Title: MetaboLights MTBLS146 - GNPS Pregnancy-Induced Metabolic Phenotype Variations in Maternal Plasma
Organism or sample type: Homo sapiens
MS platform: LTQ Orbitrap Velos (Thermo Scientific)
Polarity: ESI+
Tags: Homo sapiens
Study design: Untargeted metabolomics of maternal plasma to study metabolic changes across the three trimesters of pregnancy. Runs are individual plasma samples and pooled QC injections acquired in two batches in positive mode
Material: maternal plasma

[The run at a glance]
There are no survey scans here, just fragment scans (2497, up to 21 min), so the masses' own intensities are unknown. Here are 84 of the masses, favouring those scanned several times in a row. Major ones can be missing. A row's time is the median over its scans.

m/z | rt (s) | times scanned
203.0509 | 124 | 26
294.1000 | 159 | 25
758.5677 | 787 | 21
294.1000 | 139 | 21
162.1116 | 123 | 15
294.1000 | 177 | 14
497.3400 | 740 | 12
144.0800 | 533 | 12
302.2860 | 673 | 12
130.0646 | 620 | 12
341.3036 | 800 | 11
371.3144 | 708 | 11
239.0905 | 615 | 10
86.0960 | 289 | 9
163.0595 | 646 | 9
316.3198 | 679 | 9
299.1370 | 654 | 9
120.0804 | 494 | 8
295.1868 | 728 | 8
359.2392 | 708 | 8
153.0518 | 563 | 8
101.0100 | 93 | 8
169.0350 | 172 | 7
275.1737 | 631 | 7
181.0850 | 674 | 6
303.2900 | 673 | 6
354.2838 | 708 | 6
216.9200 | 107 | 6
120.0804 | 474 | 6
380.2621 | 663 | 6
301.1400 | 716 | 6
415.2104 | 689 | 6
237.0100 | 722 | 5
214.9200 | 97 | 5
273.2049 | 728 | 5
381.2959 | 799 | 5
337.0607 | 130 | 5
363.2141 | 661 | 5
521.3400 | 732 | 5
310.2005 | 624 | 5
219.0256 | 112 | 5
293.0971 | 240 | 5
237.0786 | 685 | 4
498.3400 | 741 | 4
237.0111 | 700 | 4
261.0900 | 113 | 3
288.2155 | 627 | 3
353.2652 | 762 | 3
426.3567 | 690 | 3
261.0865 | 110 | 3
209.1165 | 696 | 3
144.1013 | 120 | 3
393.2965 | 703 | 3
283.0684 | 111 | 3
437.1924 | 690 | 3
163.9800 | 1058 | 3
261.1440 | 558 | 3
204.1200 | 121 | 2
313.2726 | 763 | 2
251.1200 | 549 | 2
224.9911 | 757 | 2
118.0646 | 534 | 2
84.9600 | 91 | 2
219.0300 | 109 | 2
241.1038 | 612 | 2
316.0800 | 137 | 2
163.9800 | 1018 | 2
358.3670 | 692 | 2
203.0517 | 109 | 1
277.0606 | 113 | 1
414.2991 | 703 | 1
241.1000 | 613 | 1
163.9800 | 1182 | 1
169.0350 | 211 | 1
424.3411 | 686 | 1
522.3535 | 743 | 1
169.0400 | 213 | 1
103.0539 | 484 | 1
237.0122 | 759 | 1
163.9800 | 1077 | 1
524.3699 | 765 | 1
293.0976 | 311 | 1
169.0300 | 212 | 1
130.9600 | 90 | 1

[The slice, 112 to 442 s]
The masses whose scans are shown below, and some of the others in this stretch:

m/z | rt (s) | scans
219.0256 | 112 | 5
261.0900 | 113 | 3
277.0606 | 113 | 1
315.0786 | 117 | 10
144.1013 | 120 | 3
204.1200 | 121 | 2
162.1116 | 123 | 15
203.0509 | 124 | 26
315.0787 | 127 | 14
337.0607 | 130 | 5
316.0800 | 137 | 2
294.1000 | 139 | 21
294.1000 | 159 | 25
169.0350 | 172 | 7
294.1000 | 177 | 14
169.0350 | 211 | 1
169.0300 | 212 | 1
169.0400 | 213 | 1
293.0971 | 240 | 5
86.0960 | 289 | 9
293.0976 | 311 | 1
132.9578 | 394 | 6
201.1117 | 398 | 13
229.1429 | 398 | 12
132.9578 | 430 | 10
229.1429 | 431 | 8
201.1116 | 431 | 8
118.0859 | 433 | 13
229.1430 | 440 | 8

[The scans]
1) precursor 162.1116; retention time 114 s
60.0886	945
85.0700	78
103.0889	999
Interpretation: Ion formula C7H16NO3+; adduct and structure open. A better scan would help confirm this. Some main peaks are unassigned, so the spectrum may be mixed.

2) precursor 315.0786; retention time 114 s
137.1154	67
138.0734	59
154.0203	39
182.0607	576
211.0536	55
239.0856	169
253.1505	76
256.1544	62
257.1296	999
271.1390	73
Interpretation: Best ion formula, uncertain: C10H16N2NaO8+. A better scan would help confirm this. Some main peaks are unassigned, so the spectrum may be mixed.

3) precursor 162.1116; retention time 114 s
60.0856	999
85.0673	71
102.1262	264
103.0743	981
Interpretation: Best ion formula, uncertain: C7H16NO3+. A better scan would help confirm this.
Fragment ions: 103.0743 C5H11O2+ (C2H5NO lost)

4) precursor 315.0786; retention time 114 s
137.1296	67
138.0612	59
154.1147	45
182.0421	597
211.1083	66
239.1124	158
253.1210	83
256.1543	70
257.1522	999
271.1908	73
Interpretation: Best ion formula, uncertain: C10H16N2NaO8+. A better scan would help confirm this. Some main peaks are unassigned, so the spectrum may be mixed.

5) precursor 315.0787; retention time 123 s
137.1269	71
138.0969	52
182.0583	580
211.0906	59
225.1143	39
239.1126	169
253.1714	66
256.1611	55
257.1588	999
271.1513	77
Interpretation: Best ion formula, uncertain: C10H16N2NaO8+. A better scan would help confirm this. Some main peaks are unassigned, so the spectrum may be mixed.

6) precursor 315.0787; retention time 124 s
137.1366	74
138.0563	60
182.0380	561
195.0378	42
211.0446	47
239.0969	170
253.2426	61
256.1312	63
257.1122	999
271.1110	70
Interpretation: Best ion formula, uncertain: C10H16N2NaO8+. A better scan would help confirm this. Some main peaks are unassigned, so the spectrum may be mixed.

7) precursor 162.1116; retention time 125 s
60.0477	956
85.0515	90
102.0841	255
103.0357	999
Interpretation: Best ion formula, uncertain: C7H16NO3+. A better scan would help confirm this. Some main peaks are unassigned, so the spectrum may be mixed.

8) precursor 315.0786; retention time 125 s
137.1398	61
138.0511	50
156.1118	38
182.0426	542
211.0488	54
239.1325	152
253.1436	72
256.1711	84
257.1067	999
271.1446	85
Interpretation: Best ion formula, uncertain: C10H16N2NaO8+. A better scan would help confirm this. Some main peaks are unassigned, so the spectrum may be mixed.

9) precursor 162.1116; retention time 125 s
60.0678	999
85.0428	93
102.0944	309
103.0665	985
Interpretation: Best ion formula, uncertain: C7H16NO3+. A better scan would help confirm this. Some main peaks are unassigned, so the spectrum may be mixed.

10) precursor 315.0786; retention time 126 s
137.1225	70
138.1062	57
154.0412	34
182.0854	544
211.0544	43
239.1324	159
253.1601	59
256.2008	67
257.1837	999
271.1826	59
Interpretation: Best ion formula, uncertain: C10H16N2NaO8+. A better scan would help confirm this. Some main peaks are unassigned, so the spectrum may be mixed.

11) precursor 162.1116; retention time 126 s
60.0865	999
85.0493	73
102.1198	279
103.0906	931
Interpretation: Best ion formula, uncertain: C7H16NO3+. A better scan would help confirm this. Some main peaks are unassigned, so the spectrum may be mixed.

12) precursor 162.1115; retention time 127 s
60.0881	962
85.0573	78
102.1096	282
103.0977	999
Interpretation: Best ion formula, uncertain: C7H16NO3+. A better scan would help confirm this. Some main peaks are unassigned, so the spectrum may be mixed.

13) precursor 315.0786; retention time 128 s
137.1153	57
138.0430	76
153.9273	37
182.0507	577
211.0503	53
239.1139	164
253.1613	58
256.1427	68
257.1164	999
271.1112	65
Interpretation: Ion formula C10H16N2NaO8+; adduct and structure open. A better scan would help confirm this. Some main peaks are unassigned, so the spectrum may be mixed.

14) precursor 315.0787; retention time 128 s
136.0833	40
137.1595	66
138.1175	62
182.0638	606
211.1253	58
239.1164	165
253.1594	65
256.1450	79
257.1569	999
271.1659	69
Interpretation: Best ion formula, uncertain: C10H16N2NaO8+. A better scan would help confirm this. Some main peaks are unassigned, so the spectrum may be mixed.

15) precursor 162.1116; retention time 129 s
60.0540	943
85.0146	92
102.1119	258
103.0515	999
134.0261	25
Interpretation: Best ion formula, uncertain: C7H16NO3+. A better scan would help confirm this. Some main peaks are unassigned, so the spectrum may be mixed.

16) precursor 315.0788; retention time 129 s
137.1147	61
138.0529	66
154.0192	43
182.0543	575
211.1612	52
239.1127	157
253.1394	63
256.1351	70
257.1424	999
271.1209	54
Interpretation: Best ion formula, uncertain: C10H16N2NaO8+. A better scan would help confirm this. Some main peaks are unassigned, so the spectrum may be mixed.

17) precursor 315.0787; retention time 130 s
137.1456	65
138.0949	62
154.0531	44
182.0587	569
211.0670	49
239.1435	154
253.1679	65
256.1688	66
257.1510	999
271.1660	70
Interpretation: Best ion formula, uncertain: C10H16N2NaO8+. A better scan would help confirm this. Some main peaks are unassigned, so the spectrum may be mixed.

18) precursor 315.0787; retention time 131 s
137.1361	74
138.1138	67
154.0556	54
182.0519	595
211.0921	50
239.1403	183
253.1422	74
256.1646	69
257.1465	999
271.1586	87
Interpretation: Best ion formula, uncertain: C10H16N2NaO8+. A better scan would help confirm this. Some main peaks are unassigned, so the spectrum may be mixed.

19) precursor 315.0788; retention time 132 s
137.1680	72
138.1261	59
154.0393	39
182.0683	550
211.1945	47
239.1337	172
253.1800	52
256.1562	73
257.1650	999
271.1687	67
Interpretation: Best ion formula, uncertain: C10H16N2NaO8+. A better scan would help confirm this. Some main peaks are unassigned, so the spectrum may be mixed.

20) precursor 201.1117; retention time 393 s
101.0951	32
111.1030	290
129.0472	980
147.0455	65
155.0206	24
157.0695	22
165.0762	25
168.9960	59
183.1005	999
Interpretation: Best ion formula, uncertain: C10H17O4+. A better scan would help confirm this.

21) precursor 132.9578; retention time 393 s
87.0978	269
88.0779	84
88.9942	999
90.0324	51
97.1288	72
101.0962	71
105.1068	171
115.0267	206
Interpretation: Reads as inorganic or metal-containing ion. A better scan would help confirm this.

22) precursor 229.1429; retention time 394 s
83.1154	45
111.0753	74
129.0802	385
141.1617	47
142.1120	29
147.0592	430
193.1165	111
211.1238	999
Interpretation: Best ion formula, uncertain: C12H21O4+. A better scan would help confirm this. Some main peaks are unassigned, so the spectrum may be mixed.

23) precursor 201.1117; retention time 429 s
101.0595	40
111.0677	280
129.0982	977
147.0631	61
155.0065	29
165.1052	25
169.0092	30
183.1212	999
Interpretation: Best ion formula, uncertain: C10H17O4+. A better scan would help confirm this. Some main peaks are unassigned, so the spectrum may be mixed.

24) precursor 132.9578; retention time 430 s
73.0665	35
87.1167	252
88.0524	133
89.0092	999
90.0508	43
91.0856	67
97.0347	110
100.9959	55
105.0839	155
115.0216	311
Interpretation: Reads as inorganic or metal-containing ion. A better scan would help confirm this.

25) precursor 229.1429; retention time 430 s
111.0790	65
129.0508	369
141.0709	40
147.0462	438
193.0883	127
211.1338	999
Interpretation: Best ion formula, uncertain: C12H21O4+. A better scan would help confirm this.
Fragment ions: 111.0790 C7H11O+; 141.0709 C11H9+; 211.1338 C12H19O3+ (H2O lost)

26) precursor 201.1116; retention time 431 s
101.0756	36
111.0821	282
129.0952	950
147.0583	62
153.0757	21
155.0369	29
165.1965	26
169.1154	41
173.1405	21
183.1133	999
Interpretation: Best ion formula, uncertain: C10H17O4+. A better scan would help confirm this. Some main peaks are unassigned, so the spectrum may be mixed.

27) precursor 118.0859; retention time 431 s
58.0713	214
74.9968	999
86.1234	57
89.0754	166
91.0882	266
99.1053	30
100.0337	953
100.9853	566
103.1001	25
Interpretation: Best ion formula, uncertain: C5H12NO2+. Some main peaks are unassigned, so the spectrum may be mixed.

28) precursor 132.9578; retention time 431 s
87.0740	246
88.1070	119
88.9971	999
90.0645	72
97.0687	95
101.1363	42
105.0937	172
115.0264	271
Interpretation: Reads as inorganic or metal-containing ion. A better scan would help confirm this.

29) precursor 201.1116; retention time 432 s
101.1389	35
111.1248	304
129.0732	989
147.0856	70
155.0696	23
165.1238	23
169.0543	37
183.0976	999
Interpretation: Best ion formula, uncertain: C10H17O4+. A better scan would help confirm this. Some main peaks are unassigned, so the spectrum may be mixed.

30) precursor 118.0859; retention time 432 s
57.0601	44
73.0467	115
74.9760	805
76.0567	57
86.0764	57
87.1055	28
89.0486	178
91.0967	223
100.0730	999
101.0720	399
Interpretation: Best ion formula, uncertain: C5H12NO2+. Some main peaks are unassigned, so the spectrum may be mixed.

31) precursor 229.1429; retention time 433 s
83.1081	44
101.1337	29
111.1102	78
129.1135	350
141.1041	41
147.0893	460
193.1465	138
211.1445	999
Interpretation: Best ion formula, uncertain: C12H21O4+. A better scan would help confirm this. Some main peaks are unassigned, so the spectrum may be mixed.

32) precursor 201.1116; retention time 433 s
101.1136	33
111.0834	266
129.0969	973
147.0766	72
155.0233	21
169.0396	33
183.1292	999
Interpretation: Best ion formula, uncertain: C10H17O4+. A better scan would help confirm this. Some main peaks are unassigned, so the spectrum may be mixed.

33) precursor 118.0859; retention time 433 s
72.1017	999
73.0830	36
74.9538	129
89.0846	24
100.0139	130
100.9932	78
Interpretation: Best ion formula, uncertain: C5H12NO2+. Some main peaks are unassigned, so the spectrum may be mixed.

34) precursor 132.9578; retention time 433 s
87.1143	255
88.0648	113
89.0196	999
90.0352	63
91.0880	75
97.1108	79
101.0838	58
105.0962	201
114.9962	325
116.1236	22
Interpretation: Reads as inorganic or metal-containing ion. A better scan would help confirm this.

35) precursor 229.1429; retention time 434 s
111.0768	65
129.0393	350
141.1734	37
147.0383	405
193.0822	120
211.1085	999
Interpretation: Best ion formula, uncertain: C12H21O4+. A better scan would help confirm this. Some main peaks are unassigned, so the spectrum may be mixed.

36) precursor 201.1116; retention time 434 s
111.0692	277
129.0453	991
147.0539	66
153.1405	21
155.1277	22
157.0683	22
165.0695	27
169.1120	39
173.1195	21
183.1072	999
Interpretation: Best ion formula, uncertain: C10H17O4+. A better scan would help confirm this. Some main peaks are unassigned, so the spectrum may be mixed.

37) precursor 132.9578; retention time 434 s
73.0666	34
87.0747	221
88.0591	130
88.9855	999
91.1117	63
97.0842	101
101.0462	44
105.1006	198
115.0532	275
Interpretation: Reads as inorganic or metal-containing ion. A better scan would help confirm this.

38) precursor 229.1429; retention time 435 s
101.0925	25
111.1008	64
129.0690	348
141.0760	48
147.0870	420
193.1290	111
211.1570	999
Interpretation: Best ion formula, uncertain: C12H21O4+. A better scan would help confirm this. Some main peaks are unassigned, so the spectrum may be mixed.

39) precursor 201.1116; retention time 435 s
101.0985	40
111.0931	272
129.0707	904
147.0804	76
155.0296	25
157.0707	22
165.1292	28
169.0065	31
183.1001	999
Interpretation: Best ion formula, uncertain: C10H17O4+. A better scan would help confirm this.
Fragment ions: 129.0707 C10H9+; 147.0804 C10H11O+ (3 H2O lost); 183.1001 C10H15O3+ (H2O lost)

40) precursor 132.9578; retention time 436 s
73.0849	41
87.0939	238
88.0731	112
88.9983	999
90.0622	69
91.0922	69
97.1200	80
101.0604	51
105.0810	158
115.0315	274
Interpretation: Reads as inorganic or metal-containing ion. A better scan would help confirm this.

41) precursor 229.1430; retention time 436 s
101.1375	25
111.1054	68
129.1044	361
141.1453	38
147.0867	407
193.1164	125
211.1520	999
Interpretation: Best ion formula, uncertain: C12H21O4+. A better scan would help confirm this. Some main peaks are unassigned, so the spectrum may be mixed.

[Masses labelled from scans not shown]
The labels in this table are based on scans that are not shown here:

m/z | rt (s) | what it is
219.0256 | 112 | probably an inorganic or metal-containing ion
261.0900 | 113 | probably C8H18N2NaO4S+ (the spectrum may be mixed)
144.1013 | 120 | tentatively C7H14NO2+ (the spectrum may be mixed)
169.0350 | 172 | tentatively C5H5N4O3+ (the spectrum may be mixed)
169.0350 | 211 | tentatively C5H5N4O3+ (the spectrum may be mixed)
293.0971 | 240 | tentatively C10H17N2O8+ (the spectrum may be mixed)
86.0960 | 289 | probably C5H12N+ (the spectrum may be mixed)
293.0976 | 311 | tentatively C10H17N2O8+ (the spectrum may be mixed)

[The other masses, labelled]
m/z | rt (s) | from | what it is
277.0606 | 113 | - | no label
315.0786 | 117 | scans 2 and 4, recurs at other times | tentatively C10H16N2NaO8+ (the spectrum may be mixed) (perhaps background, or a peak's tail)
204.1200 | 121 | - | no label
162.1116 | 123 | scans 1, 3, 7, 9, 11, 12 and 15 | probably C7H16NO3+ (the spectrum may be mixed)
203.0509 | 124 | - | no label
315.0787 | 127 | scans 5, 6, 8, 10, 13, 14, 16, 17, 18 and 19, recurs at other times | tentatively C10H16N2NaO8+ (the spectrum may be mixed) (perhaps background, or a peak's tail)
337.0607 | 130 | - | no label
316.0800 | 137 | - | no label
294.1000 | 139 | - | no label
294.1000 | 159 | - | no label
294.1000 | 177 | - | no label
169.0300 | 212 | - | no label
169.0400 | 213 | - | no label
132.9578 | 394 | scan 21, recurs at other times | probably an inorganic or metal-containing ion (perhaps background, or a peak's tail)
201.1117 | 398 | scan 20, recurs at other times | tentatively C10H17O4+ (perhaps background, or a peak's tail)
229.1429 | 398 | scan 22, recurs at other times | tentatively C12H21O4+ (the spectrum may be mixed) (perhaps background, or a peak's tail)
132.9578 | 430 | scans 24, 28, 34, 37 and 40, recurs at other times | probably an inorganic or metal-containing ion (perhaps background, or a peak's tail)
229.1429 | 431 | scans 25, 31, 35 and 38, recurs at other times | tentatively C12H21O4+ (perhaps background, or a peak's tail)
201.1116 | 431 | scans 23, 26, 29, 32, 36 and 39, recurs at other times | tentatively C10H17O4+ (the spectrum may be mixed) (perhaps background, or a peak's tail)
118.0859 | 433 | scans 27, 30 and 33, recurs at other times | tentatively C5H12NO2+ (the spectrum may be mixed) (perhaps background, or a peak's tail)
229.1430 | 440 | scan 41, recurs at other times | tentatively C12H21O4+ (the spectrum may be mixed) (perhaps background, or a peak's tail)